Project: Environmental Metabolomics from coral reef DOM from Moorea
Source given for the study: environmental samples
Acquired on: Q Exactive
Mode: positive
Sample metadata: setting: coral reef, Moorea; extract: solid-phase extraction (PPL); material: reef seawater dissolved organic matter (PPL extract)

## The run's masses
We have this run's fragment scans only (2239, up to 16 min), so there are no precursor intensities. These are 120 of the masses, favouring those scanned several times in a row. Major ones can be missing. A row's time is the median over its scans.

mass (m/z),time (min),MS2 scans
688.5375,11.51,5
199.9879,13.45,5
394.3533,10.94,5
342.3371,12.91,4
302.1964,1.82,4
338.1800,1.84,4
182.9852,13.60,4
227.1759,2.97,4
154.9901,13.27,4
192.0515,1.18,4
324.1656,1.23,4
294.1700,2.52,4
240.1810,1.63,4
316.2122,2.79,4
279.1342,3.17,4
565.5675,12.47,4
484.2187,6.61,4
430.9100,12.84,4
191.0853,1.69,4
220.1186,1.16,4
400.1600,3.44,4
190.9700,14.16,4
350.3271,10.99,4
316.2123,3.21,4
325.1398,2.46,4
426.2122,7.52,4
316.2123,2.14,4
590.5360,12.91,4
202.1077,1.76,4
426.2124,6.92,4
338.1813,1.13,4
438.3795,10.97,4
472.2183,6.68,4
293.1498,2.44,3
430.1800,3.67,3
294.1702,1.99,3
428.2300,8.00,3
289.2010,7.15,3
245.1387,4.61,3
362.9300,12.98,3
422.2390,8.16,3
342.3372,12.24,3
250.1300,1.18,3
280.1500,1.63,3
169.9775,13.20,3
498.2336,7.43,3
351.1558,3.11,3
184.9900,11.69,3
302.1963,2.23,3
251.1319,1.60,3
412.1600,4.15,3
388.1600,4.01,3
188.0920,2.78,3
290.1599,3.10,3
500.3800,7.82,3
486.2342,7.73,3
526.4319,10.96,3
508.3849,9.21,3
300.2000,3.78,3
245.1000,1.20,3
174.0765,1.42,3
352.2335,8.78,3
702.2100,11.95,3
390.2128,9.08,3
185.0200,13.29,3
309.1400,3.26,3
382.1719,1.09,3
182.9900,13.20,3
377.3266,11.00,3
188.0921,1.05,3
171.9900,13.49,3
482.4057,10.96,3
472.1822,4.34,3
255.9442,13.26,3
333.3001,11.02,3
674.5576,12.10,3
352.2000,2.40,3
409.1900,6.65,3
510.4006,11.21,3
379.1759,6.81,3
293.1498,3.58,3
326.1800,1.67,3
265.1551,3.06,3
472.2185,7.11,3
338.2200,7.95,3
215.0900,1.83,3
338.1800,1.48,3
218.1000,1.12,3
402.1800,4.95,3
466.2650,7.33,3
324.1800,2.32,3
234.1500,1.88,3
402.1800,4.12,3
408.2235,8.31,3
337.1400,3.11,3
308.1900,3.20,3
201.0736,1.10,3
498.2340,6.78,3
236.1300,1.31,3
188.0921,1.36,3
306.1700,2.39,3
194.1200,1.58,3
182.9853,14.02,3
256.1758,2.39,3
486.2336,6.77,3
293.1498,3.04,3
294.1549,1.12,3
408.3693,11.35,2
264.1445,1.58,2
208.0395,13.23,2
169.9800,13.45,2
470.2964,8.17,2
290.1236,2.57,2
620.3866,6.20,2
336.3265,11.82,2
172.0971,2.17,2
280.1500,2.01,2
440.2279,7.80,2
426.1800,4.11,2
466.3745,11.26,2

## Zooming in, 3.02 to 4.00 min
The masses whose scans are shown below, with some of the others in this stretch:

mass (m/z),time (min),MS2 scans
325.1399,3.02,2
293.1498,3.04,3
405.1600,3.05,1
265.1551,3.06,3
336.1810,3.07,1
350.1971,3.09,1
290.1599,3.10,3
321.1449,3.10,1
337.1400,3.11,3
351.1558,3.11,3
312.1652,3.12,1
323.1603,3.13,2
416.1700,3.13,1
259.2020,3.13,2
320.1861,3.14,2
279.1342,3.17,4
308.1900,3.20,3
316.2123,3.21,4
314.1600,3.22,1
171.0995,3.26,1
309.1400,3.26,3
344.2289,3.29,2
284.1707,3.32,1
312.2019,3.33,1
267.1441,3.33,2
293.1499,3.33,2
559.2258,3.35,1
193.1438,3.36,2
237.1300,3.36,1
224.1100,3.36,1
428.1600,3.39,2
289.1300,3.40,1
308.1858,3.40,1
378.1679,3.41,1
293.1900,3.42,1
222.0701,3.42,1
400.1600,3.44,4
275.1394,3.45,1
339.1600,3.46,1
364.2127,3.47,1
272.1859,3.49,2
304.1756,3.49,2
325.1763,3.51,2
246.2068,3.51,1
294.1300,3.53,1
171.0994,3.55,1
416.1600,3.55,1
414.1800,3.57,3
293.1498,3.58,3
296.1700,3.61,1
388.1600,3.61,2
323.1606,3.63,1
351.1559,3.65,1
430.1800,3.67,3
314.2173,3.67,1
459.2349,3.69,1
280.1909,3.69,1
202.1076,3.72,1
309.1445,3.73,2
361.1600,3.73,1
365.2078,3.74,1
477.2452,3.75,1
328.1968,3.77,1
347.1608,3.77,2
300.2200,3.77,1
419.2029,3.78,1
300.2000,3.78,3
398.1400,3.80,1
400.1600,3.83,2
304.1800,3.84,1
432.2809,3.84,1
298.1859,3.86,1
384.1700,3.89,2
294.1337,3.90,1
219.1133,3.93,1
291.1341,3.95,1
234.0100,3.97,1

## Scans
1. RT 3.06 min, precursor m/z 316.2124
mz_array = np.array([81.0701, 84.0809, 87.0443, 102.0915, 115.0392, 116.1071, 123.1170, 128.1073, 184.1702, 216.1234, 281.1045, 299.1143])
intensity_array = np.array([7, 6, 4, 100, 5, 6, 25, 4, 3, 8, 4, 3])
Formula candidates: C16H30NO5+, score 0.69. Top candidate: [M+H]+ of C16H29NO5. Assuming C16H30NO5+: assigned ions: 216.1234 C10H18NO4+, 128.1073 C7H14NO+, 123.1170 C9H15+, 116.1071 C6H14NO+, 115.0392 C5H7O3+, 102.0915 C5H12NO+, 84.0809 C5H10N+, 81.0701 C6H9+.

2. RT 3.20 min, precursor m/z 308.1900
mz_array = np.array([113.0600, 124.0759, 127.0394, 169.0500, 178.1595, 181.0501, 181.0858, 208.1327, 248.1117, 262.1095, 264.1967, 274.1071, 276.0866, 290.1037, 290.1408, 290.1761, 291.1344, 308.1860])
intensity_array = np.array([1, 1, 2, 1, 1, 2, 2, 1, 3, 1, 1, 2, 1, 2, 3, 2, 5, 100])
Not annotated.

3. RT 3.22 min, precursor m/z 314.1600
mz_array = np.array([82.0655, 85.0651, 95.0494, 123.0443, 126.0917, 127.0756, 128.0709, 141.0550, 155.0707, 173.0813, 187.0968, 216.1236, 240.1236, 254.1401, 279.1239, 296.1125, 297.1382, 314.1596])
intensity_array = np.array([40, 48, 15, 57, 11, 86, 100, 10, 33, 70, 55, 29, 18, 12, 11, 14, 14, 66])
Likely formula C15H23NO6 ([M+H]+, ion C15H24NO6+).
Fragment ions: 314.1596 C15H24NO6+ precursor; 279.1239 C15H19O5+; 240.1236 C12H18NO4+; 216.1236 C10H18NO4+; 187.0968 C9H15O4+; 173.0813 C8H13O4+; 155.0707 C8H11O3+; 141.0550 C7H9O3+; 128.0709 C6H10NO2+; 127.0756 C7H11O2+; 126.0917 C7H12NO+; 123.0443 C7H7O2+; 95.0494 C6H7O+; 85.0651 C5H9O+; 82.0655 C5H8N+

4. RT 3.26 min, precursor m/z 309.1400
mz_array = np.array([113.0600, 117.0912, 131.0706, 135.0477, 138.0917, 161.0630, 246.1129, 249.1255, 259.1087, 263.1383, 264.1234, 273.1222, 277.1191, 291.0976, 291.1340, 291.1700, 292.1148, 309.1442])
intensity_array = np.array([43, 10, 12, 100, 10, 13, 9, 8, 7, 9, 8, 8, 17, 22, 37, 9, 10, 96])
By mass alone: 138.0917 C8H12NO+.

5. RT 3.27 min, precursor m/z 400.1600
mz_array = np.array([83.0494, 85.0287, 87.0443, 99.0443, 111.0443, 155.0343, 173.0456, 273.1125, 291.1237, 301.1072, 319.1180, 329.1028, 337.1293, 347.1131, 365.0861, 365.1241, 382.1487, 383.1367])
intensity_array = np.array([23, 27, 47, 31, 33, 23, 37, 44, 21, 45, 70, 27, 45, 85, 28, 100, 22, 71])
Precursor loses H2O to 382.1487. By mass alone: 155.0343 C7H7O4+, 111.0443 C6H7O2+, 99.0443 C5H7O2+, 87.0443 C4H7O2+, 85.0287 C4H5O2+, 83.0494 C5H7O+.

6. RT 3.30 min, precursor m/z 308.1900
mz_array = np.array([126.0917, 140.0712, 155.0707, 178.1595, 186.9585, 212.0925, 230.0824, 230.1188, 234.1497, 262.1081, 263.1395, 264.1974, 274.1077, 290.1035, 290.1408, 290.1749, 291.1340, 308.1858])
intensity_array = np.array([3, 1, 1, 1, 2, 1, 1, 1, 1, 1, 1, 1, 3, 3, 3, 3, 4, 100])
No annotation.

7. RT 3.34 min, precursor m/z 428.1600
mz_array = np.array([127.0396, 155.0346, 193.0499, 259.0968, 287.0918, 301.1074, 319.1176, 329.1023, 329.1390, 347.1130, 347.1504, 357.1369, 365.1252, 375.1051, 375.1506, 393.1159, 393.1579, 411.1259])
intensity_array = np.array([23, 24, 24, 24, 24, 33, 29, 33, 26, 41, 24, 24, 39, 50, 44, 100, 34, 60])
By mass alone: 155.0346 C7H7O4+, 127.0396 C6H7O3+.

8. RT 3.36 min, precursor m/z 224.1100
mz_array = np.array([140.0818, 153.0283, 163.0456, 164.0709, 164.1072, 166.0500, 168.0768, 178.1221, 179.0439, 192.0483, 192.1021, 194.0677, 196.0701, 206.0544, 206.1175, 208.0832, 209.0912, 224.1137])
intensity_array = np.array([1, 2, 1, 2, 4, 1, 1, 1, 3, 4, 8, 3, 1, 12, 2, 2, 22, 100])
By mass alone: 164.1072 C10H14NO+.

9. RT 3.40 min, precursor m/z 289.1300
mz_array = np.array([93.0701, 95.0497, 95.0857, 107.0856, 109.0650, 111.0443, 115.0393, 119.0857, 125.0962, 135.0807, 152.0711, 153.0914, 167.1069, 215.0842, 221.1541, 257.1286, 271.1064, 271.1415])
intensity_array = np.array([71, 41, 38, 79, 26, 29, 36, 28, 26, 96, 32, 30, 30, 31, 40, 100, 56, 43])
By mass alone: 153.0914 C9H13O2+, 152.0711 C8H10NO2+, 135.0807 C9H11O+, 125.0962 C8H13O+, 119.0857 C9H11+, 115.0393 C5H7O3+, 111.0443 C6H7O2+, 109.0650 C7H9O+, 107.0856 C8H11+, 95.0857 C7H11+, 95.0497 C6H7O+, 93.0701 C7H9+.

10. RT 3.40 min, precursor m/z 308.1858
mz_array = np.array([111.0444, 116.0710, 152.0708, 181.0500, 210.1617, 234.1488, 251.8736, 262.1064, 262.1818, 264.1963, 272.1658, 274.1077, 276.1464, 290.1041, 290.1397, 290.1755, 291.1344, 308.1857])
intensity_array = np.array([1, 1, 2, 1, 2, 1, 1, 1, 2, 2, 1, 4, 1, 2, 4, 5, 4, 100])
Likely metal adduct ion.

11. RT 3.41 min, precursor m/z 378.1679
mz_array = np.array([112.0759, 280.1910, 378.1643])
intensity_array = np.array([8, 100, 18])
Precursor loses H3PO4 to 280.1910. By mass alone: 112.0759 C6H10NO+. Formula candidates: C16H29NO7P+, score 0.14.

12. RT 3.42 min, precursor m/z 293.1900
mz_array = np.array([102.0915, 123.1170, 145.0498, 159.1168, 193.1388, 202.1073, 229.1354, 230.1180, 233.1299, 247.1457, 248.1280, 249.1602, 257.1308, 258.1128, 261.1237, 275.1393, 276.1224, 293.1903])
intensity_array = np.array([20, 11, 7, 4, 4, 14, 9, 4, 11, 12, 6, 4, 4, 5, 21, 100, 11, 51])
By mass alone: 123.1170 C9H15+, 102.0915 C5H12NO+.

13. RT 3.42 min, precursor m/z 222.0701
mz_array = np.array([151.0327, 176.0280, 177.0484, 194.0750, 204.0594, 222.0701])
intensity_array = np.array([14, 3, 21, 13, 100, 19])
Likely formula C10H11N3OS ([M+H]+, ion C10H12N3OS+).
Fragment ions: 222.0701 C10H12N3OS+ precursor; 204.0594 C10H10N3S+; 194.0750 C9H12N3S+; 177.0484 C9H9N2S+; 151.0327 C7H7N2S+

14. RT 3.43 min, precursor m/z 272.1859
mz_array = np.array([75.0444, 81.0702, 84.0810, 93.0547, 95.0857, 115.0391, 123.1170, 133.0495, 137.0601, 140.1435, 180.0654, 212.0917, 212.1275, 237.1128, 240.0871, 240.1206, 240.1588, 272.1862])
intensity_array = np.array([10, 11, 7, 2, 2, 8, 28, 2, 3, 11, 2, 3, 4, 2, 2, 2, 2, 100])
Likely formula C14H25NO4 ([M+H]+, ion C14H26NO4+).
Structure candidates for C14H25NO4 [M+H]+, most likely first: CC1(C)CC(OC(=O)CCCC(=O)O)CC(C)(C)N1: 30%; COC(=O)CCC(=O)OC1CC(C)(C)NC(C)(C)C1: 17%; CC(CC(=O)OC1CC(C)(C)NC(C)(C)C1)C(=O)O: 4%; something else: 49%
Fragment ions: 272.1862 C14H26NO4+ precursor; 240.1588 C13H22NO3+; 212.1275 C11H18NO3+; 140.1435 C9H18N+; 137.0601 C8H9O2+; 133.0495 C5H9O4+; 123.1170 C9H15+; 115.0391 C5H7O3+; 95.0857 C7H11+; 93.0547 C3H9O3+; 84.0810 C5H10N+; 81.0702 C6H9+; 75.0444 C3H7O2+

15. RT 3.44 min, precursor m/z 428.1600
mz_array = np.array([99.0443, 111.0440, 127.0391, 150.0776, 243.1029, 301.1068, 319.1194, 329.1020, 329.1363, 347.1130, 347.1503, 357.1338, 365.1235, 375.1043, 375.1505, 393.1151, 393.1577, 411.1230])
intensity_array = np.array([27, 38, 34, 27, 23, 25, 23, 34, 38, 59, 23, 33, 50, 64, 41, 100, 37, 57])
Likely metal adduct ion. This scan alone may not settle the call.

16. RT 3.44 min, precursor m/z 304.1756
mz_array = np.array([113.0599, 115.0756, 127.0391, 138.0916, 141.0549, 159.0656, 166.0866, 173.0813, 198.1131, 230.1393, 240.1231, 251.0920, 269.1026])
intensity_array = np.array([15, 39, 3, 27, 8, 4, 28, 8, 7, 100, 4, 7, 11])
Formula candidates: C14H26NO6+, score 0.78. Assuming C14H26NO6+: assigned ions: 240.1231 C12H18NO4+, 230.1393 C11H20NO4+, 198.1131 C10H16NO3+, 173.0813 C8H13O4+, 166.0866 C9H12NO2+, 159.0656 C7H11O4+, 141.0549 C7H9O3+, 115.0756 C6H11O2+, 113.0599 C6H9O2+.

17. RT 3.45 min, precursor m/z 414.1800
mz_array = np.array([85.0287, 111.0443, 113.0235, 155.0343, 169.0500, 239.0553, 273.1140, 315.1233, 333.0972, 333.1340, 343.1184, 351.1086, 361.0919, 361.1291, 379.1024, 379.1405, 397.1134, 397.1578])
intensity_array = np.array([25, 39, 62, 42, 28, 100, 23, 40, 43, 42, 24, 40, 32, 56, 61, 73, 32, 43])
Likely metal adduct ion.

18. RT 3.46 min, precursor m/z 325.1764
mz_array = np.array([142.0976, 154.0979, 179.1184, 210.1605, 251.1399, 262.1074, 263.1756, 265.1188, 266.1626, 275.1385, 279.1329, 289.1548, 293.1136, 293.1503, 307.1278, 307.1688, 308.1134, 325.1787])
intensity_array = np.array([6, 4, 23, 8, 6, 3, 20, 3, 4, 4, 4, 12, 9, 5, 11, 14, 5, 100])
Precursor loses CH4O to 293.1503, 2 H2O to 289.1548, C6H10O4 to 179.1184. By mass alone: 154.0979 C7H12N3O+, 142.0976 C6H12N3O+.

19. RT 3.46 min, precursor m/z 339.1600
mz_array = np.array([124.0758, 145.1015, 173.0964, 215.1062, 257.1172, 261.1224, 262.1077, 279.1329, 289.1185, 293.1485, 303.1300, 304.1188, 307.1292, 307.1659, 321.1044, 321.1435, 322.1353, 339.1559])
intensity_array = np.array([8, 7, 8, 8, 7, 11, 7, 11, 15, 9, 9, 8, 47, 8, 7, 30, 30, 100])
Reads as calcium adduct ion (CaC15H27N2O4+).

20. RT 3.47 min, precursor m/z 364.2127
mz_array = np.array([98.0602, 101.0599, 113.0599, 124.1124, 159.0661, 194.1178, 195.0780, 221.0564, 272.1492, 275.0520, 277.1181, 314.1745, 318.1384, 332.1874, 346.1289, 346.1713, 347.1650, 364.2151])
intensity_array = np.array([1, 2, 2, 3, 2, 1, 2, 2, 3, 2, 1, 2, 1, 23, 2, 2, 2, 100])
Precursor loses CH4O to 332.1874. By mass alone: 124.1124 C8H14N+, 113.0599 C6H9O2+, 101.0599 C5H9O2+, 98.0602 C5H8NO+.

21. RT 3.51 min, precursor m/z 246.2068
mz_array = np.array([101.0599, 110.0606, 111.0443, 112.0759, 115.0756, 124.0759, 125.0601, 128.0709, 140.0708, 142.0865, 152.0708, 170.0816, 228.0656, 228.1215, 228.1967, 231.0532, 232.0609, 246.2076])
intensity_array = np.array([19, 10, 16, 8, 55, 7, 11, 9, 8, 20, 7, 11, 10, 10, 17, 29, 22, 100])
Likely formula C13H27NO3 ([M+H]+, ion C13H28NO3+).
Fragment ions: 246.2076 C13H28NO3+ precursor; 228.1967 C13H26NO2+; 128.0709 C6H10NO2+; 125.0601 C7H9O2+; 124.0759 C7H10NO+; 115.0756 C6H11O2+; 112.0759 C6H10NO+; 111.0443 C6H7O2+; 110.0606 C6H8NO+; 101.0599 C5H9O2+

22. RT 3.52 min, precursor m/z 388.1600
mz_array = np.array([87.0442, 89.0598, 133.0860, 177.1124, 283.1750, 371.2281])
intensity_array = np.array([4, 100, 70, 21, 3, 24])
Likely formula C17H22O9 ([M+NH4]+, ion C17H26NO9+).
Fragment ions: 177.1124 C8H17O4+; 133.0860 C6H13O3+; 89.0598 C4H9O2+; 87.0442 C4H7O2+

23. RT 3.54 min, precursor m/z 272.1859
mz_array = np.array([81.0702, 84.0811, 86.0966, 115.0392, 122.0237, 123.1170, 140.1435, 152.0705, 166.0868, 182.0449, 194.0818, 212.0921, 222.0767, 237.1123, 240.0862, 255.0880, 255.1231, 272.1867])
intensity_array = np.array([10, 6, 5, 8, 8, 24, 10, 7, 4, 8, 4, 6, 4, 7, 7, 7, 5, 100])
Tentative composition C14H26NO4+.
Fragment ions: 272.1867 C14H26NO4+ precursor; 140.1435 C9H18N+; 123.1170 C9H15+; 122.0237 C6H4NO2+; 115.0392 C5H7O3+; 86.0966 C5H12N+; 84.0811 C5H10N+; 81.0702 C6H9+

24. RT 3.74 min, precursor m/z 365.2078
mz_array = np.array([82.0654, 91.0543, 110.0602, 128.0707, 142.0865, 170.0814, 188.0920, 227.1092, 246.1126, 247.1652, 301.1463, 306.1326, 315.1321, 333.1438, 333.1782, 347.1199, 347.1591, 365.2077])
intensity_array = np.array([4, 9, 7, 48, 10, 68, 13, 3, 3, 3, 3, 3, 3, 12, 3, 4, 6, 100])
By mass alone: 170.0814 C8H12NO3+, 142.0865 C7H12NO2+, 128.0707 C6H10NO2+, 110.0602 C6H8NO+, 91.0543 C7H7+, 82.0654 C5H8N+. Formula candidates: C19H29N2O5+, score 0.41.

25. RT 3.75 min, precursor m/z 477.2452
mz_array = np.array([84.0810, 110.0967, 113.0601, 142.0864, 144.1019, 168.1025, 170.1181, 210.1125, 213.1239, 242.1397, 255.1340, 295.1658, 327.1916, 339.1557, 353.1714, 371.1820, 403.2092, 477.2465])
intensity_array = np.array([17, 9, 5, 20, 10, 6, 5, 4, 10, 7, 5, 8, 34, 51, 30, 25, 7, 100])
By mass alone: 170.1181 C9H16NO2+, 168.1025 C9H14NO2+, 144.1019 C7H14NO2+, 142.0864 C7H12NO2+, 113.0601 C6H9O2+, 110.0967 C7H12N+, 84.0810 C5H10N+.

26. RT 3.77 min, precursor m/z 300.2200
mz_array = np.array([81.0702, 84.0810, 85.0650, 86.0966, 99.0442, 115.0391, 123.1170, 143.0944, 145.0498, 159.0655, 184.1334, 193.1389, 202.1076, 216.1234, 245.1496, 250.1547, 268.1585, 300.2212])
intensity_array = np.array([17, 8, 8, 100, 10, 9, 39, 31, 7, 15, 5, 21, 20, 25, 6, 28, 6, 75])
By mass alone: 123.1170 C9H15+, 99.0442 C5H7O2+, 86.0966 C5H12N+, 85.0650 C5H9O+, 84.0810 C5H10N+, 81.0702 C6H9+.

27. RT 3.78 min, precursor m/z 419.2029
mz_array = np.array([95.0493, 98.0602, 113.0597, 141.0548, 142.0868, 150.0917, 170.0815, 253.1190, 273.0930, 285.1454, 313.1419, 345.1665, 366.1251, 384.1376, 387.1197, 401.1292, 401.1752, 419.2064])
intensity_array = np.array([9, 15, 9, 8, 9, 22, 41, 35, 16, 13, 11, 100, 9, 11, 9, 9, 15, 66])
By mass alone: 170.0815 C8H12NO3+, 150.0917 C9H12NO+, 142.0868 C7H12NO2+, 141.0548 C7H9O3+, 113.0597 C6H9O2+, 98.0602 C5H8NO+, 95.0493 C6H7O+. Formula candidates: C18H31N2O9+, score 0.40.

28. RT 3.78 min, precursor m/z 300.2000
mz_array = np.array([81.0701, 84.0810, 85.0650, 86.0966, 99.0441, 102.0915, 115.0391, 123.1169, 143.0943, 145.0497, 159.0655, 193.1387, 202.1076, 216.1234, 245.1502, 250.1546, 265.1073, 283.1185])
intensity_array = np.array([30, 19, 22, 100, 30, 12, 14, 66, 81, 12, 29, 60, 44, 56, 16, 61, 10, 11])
By mass alone: 123.1169 C9H15+, 102.0915 C5H12NO+, 99.0441 C5H7O2+, 86.0966 C5H12N+, 85.0650 C5H9O+, 84.0810 C5H10N+, 81.0701 C6H9+.

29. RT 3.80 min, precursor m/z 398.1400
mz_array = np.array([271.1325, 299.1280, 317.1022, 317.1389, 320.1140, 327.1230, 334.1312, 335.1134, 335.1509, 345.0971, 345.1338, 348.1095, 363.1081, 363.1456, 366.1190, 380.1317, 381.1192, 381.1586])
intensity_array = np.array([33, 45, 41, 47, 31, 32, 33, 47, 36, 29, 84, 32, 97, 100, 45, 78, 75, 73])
No confident match or formula.

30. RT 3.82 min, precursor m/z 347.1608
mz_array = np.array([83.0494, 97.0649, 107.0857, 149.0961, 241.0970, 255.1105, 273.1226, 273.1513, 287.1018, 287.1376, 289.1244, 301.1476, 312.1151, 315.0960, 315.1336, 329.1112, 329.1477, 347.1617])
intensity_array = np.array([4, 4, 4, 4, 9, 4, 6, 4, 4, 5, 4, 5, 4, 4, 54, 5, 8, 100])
Likely formula C18H22N2O5 ([M+H]+, ion C18H23N2O5+). This scan alone may not settle the call.
Fragment ions: 347.1617 C18H23N2O5+ precursor; 315.1336 C17H19N2O4+; 241.0970 C14H13N2O2+; 149.0961 C10H13O+; 107.0857 C8H11+; 97.0649 C6H9O+; 83.0494 C5H7O+

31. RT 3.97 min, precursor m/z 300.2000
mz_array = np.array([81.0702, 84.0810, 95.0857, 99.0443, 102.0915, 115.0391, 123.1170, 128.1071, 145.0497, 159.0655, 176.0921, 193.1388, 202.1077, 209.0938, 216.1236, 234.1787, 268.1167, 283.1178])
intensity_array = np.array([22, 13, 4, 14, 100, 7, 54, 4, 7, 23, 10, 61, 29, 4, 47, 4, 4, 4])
By mass alone: 123.1170 C9H15+, 102.0915 C5H12NO+, 99.0443 C5H7O2+, 84.0810 C5H10N+, 81.0702 C6H9+.

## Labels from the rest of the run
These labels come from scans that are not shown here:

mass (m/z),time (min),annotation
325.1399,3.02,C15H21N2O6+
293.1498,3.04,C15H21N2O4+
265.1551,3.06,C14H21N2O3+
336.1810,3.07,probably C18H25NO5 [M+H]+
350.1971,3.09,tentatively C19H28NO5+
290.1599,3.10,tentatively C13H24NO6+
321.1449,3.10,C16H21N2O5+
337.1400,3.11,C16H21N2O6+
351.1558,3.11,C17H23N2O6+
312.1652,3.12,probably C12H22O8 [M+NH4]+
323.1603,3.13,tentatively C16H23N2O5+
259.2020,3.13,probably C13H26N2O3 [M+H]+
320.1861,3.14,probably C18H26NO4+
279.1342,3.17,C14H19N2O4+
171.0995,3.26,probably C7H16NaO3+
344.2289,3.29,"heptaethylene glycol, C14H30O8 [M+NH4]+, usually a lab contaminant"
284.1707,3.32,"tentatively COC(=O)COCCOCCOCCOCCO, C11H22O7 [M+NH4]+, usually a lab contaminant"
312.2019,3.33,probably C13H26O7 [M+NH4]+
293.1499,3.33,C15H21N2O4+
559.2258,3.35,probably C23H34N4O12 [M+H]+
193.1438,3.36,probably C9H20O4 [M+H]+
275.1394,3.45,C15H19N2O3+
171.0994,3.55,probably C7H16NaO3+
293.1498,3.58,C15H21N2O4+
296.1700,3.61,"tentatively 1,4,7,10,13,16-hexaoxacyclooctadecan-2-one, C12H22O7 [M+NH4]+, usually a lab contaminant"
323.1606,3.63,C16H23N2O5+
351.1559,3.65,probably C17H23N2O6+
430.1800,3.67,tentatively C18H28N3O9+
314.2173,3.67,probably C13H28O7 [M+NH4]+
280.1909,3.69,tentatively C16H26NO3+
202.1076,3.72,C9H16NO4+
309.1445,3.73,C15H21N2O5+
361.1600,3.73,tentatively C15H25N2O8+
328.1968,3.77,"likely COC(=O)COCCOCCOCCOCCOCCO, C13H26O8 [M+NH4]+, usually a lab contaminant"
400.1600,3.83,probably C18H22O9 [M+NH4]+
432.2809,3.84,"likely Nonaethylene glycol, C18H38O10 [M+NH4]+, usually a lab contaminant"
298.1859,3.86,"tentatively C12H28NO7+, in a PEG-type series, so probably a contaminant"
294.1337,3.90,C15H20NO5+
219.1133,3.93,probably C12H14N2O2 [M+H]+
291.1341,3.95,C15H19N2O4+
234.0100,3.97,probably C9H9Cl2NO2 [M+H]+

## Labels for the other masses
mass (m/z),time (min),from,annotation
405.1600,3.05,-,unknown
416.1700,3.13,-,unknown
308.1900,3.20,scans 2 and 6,unknown
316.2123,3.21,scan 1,unknown
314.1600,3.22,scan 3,probably C15H23NO6 [M+H]+
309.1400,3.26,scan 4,unknown
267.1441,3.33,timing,"probably [M+H]+ of the molecule that gives 284.1707 (tentatively COC(=O)COCCOCCOCCOCCO), usually a lab contaminant"
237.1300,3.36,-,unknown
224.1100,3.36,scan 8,unknown
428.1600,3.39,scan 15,probably a metal adduct ion
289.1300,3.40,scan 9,unknown
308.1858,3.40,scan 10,probably a metal adduct ion
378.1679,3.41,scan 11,unknown
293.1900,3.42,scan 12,unknown
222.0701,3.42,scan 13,probably C10H11N3OS [M+H]+
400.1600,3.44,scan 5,unknown
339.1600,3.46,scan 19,probably a calcium adduct ion
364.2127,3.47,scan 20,unknown
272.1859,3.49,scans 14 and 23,probably C14H25NO4 [M+H]+
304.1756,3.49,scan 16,unknown
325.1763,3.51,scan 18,unknown
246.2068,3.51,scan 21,probably C13H27NO3 [M+H]+
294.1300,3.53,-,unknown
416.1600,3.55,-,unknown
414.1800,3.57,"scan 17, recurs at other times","probably a metal adduct ion (perhaps background, or a peak's tail)"
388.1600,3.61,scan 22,probably C17H22O9 [M+NH4]+
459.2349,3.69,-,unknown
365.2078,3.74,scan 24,unknown
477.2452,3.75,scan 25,unknown
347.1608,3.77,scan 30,probably C18H22N2O5 [M+H]+
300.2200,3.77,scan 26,unknown
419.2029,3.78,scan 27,unknown
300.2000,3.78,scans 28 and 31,unknown
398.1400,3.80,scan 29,unknown
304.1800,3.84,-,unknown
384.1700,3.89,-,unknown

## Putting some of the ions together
- At 3.32 min, 2 masses probably come from one molecule, tentatively COC(=O)COCCOCCOCCOCCO (C11H22O7), usually a lab contaminant: 284.1707 [M+NH4]+ and 267.1441 [M+H]+.